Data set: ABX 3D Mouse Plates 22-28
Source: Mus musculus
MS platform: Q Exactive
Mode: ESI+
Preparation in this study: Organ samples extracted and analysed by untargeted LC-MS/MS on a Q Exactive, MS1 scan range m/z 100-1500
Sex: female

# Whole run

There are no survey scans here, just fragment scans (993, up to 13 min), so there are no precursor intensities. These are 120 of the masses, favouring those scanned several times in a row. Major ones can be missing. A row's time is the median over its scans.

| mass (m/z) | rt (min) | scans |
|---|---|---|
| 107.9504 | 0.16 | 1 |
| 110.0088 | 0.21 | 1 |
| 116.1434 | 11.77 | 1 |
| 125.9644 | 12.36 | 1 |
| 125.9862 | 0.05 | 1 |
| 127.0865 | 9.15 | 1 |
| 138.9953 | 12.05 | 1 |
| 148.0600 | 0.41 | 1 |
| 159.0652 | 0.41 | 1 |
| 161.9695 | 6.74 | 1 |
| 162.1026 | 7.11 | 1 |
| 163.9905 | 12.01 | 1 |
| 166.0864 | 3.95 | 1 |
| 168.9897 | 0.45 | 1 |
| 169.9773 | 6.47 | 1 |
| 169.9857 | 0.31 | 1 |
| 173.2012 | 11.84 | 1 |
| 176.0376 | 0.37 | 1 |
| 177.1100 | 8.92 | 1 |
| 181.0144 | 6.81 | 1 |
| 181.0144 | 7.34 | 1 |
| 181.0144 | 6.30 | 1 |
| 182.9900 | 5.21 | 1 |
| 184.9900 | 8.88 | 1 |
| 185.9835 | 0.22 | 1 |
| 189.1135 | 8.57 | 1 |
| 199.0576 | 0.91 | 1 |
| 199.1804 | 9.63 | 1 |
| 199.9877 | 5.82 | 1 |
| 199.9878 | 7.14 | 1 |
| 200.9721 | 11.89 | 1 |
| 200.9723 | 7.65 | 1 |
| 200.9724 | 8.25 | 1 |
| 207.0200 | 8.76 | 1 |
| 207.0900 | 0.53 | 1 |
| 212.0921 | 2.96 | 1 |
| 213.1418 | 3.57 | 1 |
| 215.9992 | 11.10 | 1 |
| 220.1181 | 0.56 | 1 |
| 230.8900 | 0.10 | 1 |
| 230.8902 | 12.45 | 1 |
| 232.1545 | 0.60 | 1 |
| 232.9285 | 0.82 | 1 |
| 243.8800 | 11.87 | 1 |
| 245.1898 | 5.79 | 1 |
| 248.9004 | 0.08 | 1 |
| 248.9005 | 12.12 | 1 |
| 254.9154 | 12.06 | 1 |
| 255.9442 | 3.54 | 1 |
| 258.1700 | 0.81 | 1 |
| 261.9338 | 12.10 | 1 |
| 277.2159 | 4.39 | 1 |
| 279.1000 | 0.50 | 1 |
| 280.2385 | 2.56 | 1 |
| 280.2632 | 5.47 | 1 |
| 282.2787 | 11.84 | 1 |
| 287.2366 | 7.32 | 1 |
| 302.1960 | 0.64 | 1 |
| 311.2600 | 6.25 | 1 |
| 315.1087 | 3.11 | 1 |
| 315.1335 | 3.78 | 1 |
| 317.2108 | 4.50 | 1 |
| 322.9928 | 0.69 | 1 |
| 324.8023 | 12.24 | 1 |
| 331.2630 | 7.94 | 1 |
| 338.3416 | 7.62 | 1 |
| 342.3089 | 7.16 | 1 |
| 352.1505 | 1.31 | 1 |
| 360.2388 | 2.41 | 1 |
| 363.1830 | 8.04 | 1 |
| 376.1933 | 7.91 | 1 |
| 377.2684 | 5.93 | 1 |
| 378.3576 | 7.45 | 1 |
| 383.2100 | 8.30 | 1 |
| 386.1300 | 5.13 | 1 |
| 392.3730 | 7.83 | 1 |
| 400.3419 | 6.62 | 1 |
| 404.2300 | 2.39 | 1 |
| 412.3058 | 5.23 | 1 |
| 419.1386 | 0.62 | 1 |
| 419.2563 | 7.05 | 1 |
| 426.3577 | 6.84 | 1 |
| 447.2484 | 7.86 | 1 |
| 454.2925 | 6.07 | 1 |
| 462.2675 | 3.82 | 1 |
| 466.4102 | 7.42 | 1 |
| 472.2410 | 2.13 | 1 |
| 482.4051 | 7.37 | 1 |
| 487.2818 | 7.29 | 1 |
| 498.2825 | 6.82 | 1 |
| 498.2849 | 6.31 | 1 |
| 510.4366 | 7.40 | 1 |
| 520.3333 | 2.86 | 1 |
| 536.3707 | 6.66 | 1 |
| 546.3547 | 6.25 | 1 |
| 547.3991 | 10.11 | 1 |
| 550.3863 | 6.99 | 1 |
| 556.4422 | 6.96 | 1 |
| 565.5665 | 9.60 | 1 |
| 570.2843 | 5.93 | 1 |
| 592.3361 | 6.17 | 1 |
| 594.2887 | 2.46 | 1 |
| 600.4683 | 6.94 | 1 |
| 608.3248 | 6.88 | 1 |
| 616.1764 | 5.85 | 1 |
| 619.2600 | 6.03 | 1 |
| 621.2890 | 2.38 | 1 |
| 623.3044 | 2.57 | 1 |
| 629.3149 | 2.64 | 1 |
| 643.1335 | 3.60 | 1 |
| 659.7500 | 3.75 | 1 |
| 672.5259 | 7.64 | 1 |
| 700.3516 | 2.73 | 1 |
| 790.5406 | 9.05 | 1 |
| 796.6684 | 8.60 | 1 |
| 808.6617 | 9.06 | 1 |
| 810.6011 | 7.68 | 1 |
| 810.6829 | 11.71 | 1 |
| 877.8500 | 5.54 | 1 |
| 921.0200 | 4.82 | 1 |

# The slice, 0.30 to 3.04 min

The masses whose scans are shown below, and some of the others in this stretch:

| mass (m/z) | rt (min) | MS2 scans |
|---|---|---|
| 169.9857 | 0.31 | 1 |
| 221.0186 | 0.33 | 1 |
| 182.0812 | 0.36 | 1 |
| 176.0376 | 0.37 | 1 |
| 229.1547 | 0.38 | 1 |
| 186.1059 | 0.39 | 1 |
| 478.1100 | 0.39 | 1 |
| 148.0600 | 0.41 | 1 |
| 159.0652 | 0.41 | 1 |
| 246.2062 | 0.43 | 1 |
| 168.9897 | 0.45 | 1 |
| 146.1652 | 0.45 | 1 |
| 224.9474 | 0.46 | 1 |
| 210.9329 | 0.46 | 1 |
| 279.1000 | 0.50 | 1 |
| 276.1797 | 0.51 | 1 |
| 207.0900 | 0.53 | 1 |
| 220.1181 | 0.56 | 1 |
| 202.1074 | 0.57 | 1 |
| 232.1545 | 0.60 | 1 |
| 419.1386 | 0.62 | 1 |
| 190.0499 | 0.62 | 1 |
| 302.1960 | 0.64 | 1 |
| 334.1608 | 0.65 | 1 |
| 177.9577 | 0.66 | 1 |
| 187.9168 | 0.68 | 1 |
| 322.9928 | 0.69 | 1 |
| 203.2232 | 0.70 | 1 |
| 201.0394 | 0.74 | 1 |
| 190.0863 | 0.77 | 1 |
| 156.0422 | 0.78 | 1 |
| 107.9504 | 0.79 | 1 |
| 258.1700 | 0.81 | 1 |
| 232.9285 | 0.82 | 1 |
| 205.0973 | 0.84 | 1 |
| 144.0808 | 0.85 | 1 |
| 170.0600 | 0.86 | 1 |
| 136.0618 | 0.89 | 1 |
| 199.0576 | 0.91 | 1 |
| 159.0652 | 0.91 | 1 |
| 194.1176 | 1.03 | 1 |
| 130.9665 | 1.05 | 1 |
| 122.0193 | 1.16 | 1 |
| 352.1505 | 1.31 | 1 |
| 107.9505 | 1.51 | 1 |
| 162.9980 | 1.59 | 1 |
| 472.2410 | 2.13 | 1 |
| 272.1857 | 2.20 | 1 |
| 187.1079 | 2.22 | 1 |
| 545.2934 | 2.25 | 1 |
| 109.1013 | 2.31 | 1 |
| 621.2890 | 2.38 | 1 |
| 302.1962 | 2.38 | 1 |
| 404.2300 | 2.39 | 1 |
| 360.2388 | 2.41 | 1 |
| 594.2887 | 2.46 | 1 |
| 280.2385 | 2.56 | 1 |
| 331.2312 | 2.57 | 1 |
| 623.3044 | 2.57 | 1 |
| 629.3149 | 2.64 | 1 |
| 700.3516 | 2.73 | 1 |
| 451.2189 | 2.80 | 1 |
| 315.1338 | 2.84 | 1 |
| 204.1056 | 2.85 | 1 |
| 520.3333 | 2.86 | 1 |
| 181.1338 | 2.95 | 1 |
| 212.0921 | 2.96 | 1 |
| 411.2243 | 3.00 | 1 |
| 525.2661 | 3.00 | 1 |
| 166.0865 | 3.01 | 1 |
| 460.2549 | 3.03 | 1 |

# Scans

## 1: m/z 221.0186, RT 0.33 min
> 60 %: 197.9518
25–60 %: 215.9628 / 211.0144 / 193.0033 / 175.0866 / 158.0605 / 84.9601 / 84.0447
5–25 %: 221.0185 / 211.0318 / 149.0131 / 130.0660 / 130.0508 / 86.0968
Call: Unknown.

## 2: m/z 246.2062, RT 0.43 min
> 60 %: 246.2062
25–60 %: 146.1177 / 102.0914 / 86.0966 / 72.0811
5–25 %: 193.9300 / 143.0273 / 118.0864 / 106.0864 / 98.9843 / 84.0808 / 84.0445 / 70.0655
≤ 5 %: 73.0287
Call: Tentative composition C13H28NO3+. Confidence 0.59.
Fragment ions: 70.0655 = C4H8N+ (loss of C9H20O3); 72.0811 = C4H10N+ (loss of C9H18O3); 73.0287 = C3H5O2+ (loss of C10H23NO); 84.0445 = C4H6NO+; 84.0808 = C5H10N+ (loss of C8H18O3); 86.0966 = C5H12N+ (loss of C8H16O3); 102.0914 = C5H12NO+ (loss of C8H16O2); 106.0864 = C4H12NO2+ (loss of C9H16O); 118.0864 = C5H12NO2+ (loss of C8H16O); 146.1177 = C7H16NO2+ (loss of C6H12O); 246.2062 = C13H28NO3+ precursor

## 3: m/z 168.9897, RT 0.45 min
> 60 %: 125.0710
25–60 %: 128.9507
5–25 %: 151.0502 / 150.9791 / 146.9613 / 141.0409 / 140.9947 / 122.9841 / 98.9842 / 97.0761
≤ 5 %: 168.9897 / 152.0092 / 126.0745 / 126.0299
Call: Ion formula C3H6O6P+; adduct and structure open. This scan alone may not settle the call. Much of the strong signal is not assigned to this ion.

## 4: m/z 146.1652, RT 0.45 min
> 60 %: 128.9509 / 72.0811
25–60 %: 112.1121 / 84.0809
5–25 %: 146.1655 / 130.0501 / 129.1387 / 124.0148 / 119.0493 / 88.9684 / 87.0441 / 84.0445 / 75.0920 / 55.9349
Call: Likely spermidine, NCCCCNCCCN (C7H19N3, [M+H]+). Much of the strong signal is not assigned to this ion.

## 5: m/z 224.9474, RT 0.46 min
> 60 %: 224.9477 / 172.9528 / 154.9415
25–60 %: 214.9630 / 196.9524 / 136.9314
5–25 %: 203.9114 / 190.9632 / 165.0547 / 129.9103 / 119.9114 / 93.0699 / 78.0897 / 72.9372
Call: Reads as inorganic or metal-containing ion. Confidence 0.80.

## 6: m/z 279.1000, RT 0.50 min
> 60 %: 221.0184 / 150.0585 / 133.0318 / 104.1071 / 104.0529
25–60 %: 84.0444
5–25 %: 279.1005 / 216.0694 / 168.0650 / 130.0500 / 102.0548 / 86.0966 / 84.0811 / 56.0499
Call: C10H18N2O5S, seen as [M+H]+; assigned to gamma-Glutamylmethionine, CSCCC(NC(=O)CCC(N)C(=O)O)C(=O)O. Confidence 0.91. Class: Carboxylic acids and derivatives.
Ranked candidates for C10H18N2O5S [M+H]+: gamma-Glutamylmethionine, CSCCC(NC(=O)CCC(N)C(=O)O)C(=O)O, p=91%; something else, p=9%
Fragment ions: 56.0499 = C3H6N+; 84.0444 = C4H6NO+ (loss of C6H13NO4S); 84.0811 = C5H10N+ (loss of C5H9NO5S); 86.0966 = C5H12N+ (loss of C5H7NO5S); 102.0548 = C4H8NO2+ (*CCC(N)C(=O)O); 104.0529 = C4H10NS+ (loss of C6H9NO5); 104.1071 = C5H14NO+ (loss of C5H5NO4S); 130.0500 = C5H8NO3+ (*C(=O)CCC(N)C(=O)O); 133.0318 = C5H9O2S+ (*C(CCSC)C(=O)O); 150.0585 = C5H12NO2S+ (*NC(CCSC)C(=O)O); 168.0650 = C8H10NO3+; 216.0694 = C9H14NO3S+ (loss of CH5NO2); 279.1005 = C10H19N2O5S+ precursor

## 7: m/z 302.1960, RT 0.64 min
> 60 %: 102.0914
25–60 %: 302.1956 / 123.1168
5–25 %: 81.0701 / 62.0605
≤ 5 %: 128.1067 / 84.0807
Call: [M+H]+ of C15H27NO5; best candidate, uncertain: CC1(C)CC(OC(=O)CCC(=O)O)CC(C)(C)N1CCO. Confidence 0.66.
Ranked candidates for C15H27NO5 [M+H]+: CC1(C)CC(OC(=O)CCC(=O)O)CC(C)(C)N1CCO, p=66%; CC1(C)CC(O)CC(C)(C)N1CCOC(=O)CCC(=O)O, p=5%; CCON1C(C)(C)CC(OC(=O)CCC(=O)O)CC1(C)C, p=4%; CC(O)N1C(C)(C)CC(OC(=O)CCC(=O)O)CC1(C)C, p=3%; something else, p=22%
Fragment ions: 62.0605 = C2H8NO+; 81.0701 = C6H9+; 84.0807 = C5H10N+; 102.0914 = C5H12NO+; 123.1168 = C9H15+ (loss of C6H13NO5); 302.1956 = C15H28NO5+ precursor

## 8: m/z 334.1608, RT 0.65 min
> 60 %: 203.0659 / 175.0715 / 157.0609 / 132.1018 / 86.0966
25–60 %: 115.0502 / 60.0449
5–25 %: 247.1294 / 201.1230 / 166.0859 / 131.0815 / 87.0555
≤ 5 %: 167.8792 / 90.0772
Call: Tentatively Ser-Asp-Leu, CC(C)CC(NC(=O)C(CC(=O)O)NC(=O)C(N)CO)C(=O)O or a related isomer (C13H23N3O7, [M+H]+). Confidence 0.51. Class: Polypeptides.
Ranked candidates for C13H23N3O7 [M+H]+: Ser-Asp-Leu, CC(C)CC(NC(=O)C(CC(=O)O)NC(=O)C(N)CO)C(=O)O, p=23%; Ser-Asp-Ile, CCC(C)C(NC(=O)C(CC(=O)O)NC(=O)C(N)CO)C(=O)O, p=8%; something else, p=69%
Fragment ions: 60.0449 = C2H6NO+; 86.0966 = C5H12N+; 87.0555 = C3H7N2O+; 115.0502 = C4H7N2O2+; 131.0815 = C5H11N2O2+; 132.1018 = C6H14NO2+; 157.0609 = C6H9N2O3+ (loss of C7H15NO4); 166.0859 = C9H12NO2+ (loss of C4H12N2O5); 175.0715 = C6H11N2O4+ (loss of C7H13NO3); 201.1230 = C9H17N2O3+ (loss of C4H7NO4); 203.0659 = C7H11N2O5+ (loss of C6H13NO2); 247.1294 = C10H19N2O5+ (loss of C3H5NO2)

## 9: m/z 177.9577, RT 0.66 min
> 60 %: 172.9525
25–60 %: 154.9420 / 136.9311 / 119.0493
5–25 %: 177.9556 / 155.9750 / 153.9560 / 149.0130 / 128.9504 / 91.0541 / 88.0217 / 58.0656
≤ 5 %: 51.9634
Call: Reads as inorganic or metal-containing ion. Confidence 0.80.

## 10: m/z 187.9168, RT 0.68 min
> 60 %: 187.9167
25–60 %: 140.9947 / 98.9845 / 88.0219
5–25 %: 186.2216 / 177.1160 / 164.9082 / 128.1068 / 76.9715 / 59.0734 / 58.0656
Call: Reads as inorganic or metal-containing ion. This scan alone may not settle the call. Confidence 0.78.

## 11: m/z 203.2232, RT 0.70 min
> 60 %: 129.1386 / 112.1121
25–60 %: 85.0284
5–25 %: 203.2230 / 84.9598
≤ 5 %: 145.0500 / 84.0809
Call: C10H26N4, seen as [M+H]+; assigned to Spermine, NCCCNCCCCNCCCN. Much of the strong signal is not assigned to this ion.

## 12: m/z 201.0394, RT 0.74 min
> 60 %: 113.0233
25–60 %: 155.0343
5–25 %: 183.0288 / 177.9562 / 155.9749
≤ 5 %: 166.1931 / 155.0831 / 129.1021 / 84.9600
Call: C8H9O6+; most likely C8H8O6 as [M+H]+. No structure assigned. Confidence 0.83.
Fragment ions: 113.0233 = C5H5O3+ (loss of C3H4O3); 155.0343 = C7H7O4+ (loss of CH2O2); 183.0288 = C8H7O5+ (loss of H2O)

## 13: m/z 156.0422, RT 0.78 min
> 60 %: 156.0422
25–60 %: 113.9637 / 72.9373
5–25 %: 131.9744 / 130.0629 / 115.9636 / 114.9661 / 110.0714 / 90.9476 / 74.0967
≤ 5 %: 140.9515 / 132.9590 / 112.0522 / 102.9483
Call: Reads as inorganic or metal-containing ion. This scan alone may not settle the call. Confidence 0.78.

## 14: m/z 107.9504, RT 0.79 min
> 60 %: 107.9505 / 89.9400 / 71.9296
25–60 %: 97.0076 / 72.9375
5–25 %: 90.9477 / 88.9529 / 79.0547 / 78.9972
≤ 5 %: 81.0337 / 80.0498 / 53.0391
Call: Reads as inorganic or metal-containing ion. Confidence 0.80.

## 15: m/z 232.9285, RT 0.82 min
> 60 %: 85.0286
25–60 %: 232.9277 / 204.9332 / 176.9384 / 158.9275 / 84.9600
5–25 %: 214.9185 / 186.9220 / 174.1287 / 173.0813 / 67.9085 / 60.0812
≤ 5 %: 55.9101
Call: Reads as inorganic or metal-containing ion. Confidence 0.80.

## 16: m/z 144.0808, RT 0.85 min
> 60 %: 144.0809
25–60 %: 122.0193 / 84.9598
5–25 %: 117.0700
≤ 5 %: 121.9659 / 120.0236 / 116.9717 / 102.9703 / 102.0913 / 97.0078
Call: Tentative composition C10H10N+. Possibly formed in the source.

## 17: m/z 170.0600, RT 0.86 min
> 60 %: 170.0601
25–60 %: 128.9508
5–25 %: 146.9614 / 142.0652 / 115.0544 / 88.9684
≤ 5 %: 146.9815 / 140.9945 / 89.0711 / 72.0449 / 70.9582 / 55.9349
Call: [M+H-H2O]+ of C11H9NO2; best candidate, uncertain: Indoleacrylic acid, O=C(O)C=Cc1c[nH]c2ccccc12.

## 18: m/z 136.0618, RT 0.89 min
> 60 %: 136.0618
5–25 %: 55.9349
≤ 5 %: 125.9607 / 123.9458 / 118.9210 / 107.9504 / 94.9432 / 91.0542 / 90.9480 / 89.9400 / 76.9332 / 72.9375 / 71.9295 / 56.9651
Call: Reads as inorganic or metal-containing ion. Confidence 0.80.

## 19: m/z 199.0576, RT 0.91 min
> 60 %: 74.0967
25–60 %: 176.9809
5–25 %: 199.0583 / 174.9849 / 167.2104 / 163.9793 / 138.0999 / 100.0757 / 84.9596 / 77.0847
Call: Unknown.

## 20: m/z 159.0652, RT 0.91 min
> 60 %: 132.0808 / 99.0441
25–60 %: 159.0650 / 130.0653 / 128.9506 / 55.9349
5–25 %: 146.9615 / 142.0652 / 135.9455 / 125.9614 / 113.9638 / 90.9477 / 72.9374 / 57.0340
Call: Tentative composition C7H11O4+.

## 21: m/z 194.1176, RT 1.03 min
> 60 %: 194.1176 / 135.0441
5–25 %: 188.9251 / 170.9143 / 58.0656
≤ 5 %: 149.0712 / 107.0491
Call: [M]+ of C11H16NO2; best candidate, uncertain: (4-carboxyphenyl)methyl-trimethylazanium, C[N+](C)(C)Cc1ccc(C(=O)O)cc1. Confidence 0.57.
Ranked candidates for C11H16NO2 [M]+: (4-carboxyphenyl)methyl-trimethylazanium, C[N+](C)(C)Cc1ccc(C(=O)O)cc1, p=57%; (3-carboxyphenyl)methyl-trimethylazanium, C[N+](C)(C)Cc1cccc(C(=O)O)c1, p=6%; something else, p=37%
Fragment ions: 58.0656 = C3H8N+ (loss of C8H8O2); 107.0491 = C7H7O+ (loss of C4H9NO); 135.0441 = C8H7O2+ (loss of C3H9N); 194.1176 = C11H16NO2+ precursor

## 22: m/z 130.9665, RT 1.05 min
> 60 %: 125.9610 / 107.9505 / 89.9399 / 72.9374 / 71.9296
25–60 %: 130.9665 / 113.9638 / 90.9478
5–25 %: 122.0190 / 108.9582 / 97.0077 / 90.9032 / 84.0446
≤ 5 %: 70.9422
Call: Reads as iron adduct ion (FeC2H5NO2+). Confidence 0.97.

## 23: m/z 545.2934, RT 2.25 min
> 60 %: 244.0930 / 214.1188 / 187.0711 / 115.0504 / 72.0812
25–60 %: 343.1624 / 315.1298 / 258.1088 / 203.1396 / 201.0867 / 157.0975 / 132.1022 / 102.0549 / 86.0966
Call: C23H41N6O9+; most likely C23H40N6O9 as [M+H]+. No structure assigned. Confidence 0.85. Class: Carboxylic acids and derivatives.
Fragment ions: 72.0812 = C4H10N+; 86.0966 = C5H12N+; 102.0549 = C4H8NO2+; 115.0504 = C4H7N2O2+; 132.1022 = C6H14NO2+; 157.0975 = C7H13N2O2+; 187.0711 = C7H11N2O4+; 201.0867 = C8H13N2O4+; 203.1396 = C9H19N2O3+; 214.1188 = C9H16N3O3+; 244.0930 = C9H14N3O5+; 258.1088 = C10H16N3O5+; 315.1298 = C12H19N4O6+; 343.1624 = C14H23N4O6+

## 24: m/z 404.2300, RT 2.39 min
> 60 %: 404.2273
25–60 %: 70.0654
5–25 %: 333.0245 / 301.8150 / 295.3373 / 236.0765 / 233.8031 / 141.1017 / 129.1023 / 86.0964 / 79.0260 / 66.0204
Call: Low-mass fragments fit 129.1023 C6H13N2O+, 86.0964 C5H12N+, 70.0654 C4H8N+. Possible markers: 86.0964 (leucine or isoleucine immonium), 70.0654 (proline immonium).

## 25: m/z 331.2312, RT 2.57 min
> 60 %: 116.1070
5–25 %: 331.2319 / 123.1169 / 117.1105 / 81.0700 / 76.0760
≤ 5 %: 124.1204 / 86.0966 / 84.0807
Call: Tentative composition C17H32NO5+. What was isolated is the M+1 isotope of that ion. Confidence 0.52.

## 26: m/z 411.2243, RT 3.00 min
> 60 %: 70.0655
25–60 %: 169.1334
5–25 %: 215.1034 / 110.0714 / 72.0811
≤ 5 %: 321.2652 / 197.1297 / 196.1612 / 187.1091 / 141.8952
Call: Tentative composition C19H31N4O6+. Confidence 0.89.
Fragment ions: 70.0655 = C4H8N+; 72.0811 = C4H10N+; 110.0714 = C5H8N3+; 169.1334 = C9H17N2O+; 215.1034 = C9H15N2O4+ (loss of C10H16N2O2)

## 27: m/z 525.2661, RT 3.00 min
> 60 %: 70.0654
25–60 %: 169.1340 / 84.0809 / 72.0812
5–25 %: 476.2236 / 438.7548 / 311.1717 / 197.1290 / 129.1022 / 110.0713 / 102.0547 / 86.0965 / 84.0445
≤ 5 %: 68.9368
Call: Tentative composition C23H37N6O8+. Confidence 0.87.
Fragment ions: 70.0654 = C4H8N+; 72.0812 = C4H10N+; 84.0445 = C4H6NO+; 84.0809 = C5H10N+; 86.0965 = C5H12N+; 102.0547 = C4H8NO2+; 110.0713 = C5H8N3+; 129.1022 = C6H13N2O+; 169.1340 = C9H17N2O+; 197.1290 = C10H17N2O2+; 311.1717 = C14H23N4O4+

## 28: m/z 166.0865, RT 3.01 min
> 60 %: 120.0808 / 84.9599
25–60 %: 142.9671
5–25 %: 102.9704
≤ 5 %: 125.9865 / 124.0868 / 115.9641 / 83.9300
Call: Ion formula C9H12NO2+; adduct and structure open. Much of the strong signal is not assigned to this ion.

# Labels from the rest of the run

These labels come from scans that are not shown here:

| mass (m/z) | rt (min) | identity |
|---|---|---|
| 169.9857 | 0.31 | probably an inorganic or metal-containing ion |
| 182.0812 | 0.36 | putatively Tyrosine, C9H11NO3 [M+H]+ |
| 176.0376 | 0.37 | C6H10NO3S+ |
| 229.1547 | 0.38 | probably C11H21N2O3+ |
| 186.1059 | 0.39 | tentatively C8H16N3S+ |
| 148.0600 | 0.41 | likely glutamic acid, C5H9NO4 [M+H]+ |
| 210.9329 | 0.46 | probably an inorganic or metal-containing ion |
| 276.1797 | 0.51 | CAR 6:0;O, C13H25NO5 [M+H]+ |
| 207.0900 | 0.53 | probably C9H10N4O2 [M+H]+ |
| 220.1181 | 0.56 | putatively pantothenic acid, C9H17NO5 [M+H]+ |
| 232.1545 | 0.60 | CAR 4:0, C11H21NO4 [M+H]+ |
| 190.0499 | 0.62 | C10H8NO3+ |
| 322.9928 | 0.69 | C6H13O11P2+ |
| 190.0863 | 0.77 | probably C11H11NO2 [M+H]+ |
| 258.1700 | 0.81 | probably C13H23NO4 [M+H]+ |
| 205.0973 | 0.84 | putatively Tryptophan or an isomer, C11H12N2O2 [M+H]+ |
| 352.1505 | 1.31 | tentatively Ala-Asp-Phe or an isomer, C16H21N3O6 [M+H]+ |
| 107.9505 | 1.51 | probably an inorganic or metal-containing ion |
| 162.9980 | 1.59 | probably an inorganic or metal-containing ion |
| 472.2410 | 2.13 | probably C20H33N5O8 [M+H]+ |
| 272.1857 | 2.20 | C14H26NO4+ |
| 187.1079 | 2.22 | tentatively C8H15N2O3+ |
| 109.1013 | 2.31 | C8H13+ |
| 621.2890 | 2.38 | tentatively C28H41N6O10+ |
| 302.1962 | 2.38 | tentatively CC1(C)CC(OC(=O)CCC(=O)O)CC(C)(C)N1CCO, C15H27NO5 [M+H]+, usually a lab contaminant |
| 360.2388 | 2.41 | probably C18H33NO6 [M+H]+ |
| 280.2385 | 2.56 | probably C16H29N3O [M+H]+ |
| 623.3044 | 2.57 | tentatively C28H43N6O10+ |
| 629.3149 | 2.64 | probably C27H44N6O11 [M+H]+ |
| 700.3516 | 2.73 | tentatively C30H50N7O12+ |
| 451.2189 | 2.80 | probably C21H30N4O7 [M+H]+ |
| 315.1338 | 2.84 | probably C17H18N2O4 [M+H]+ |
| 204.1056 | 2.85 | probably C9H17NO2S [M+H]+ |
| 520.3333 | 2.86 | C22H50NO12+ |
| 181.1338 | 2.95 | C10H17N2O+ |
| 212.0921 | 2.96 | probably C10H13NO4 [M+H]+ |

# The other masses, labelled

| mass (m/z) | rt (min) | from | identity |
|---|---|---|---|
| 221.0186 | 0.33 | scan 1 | no label |
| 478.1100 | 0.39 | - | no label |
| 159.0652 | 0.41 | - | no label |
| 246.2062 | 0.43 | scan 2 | tentatively C13H28NO3+ |
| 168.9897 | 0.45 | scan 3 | probably C3H6O6P+ (the spectrum may be mixed) |
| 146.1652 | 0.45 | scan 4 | likely spermidine, C7H19N3 [M+H]+ (the spectrum may be mixed) |
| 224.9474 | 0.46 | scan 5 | probably an inorganic or metal-containing ion |
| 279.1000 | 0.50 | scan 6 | gamma-Glutamylmethionine, C10H18N2O5S [M+H]+ |
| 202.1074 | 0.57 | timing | probably [M+H-H2O]+ of the molecule that gives 220.1181 (putatively pantothenic acid) |
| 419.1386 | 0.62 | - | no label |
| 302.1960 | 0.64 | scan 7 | tentatively CC1(C)CC(OC(=O)CCC(=O)O)CC(C)(C)N1CCO, C15H27NO5 [M+H]+, usually a lab contaminant |
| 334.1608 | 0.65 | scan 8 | tentatively Ser-Asp-Leu or an isomer, C13H23N3O7 [M+H]+ |
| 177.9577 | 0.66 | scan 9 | probably an inorganic or metal-containing ion |
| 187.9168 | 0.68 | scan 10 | probably an inorganic or metal-containing ion |
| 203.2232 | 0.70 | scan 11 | likely Spermine, C10H26N4 [M+H]+ (the spectrum may be mixed) |
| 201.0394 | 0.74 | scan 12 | probably C8H8O6 [M+H]+ |
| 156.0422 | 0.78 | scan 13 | probably an inorganic or metal-containing ion |
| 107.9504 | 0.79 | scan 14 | probably an inorganic or metal-containing ion |
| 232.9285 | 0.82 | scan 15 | probably an inorganic or metal-containing ion |
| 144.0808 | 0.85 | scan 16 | tentatively C10H10N+ |
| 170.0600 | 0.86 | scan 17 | tentatively Indoleacrylic acid, C11H9NO2 [M+H-H2O]+ |
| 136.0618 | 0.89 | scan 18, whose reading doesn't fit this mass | no label |
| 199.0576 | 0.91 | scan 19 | no label |
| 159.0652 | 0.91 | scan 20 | tentatively C7H11O4+ |
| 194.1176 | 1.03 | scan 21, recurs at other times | tentatively (4-carboxyphenyl)methyl-trimethylazanium, C11H16NO2 [M]+, usually a lab contaminant (perhaps background, or a peak's tail) |
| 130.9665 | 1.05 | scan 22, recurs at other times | probably an iron adduct ion (perhaps background, or a peak's tail) |
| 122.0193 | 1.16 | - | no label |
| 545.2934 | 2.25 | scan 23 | probably C23H40N6O9 [M+H]+ |
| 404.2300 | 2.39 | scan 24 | no label |
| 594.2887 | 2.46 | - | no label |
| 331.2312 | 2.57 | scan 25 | perhaps an isotope peak of C17H32NO5+ |
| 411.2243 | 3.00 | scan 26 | tentatively C19H31N4O6+ |
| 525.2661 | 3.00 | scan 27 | tentatively C23H37N6O8+ |
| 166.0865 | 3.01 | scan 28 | probably C9H12NO2+ (the spectrum may be mixed) |
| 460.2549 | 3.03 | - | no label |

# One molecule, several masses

- At 0.56 min, 2 masses probably come from one molecule, putatively pantothenic acid (C9H17NO5): 220.1181 [M+H]+ and 202.1074 [M+H-H2O]+.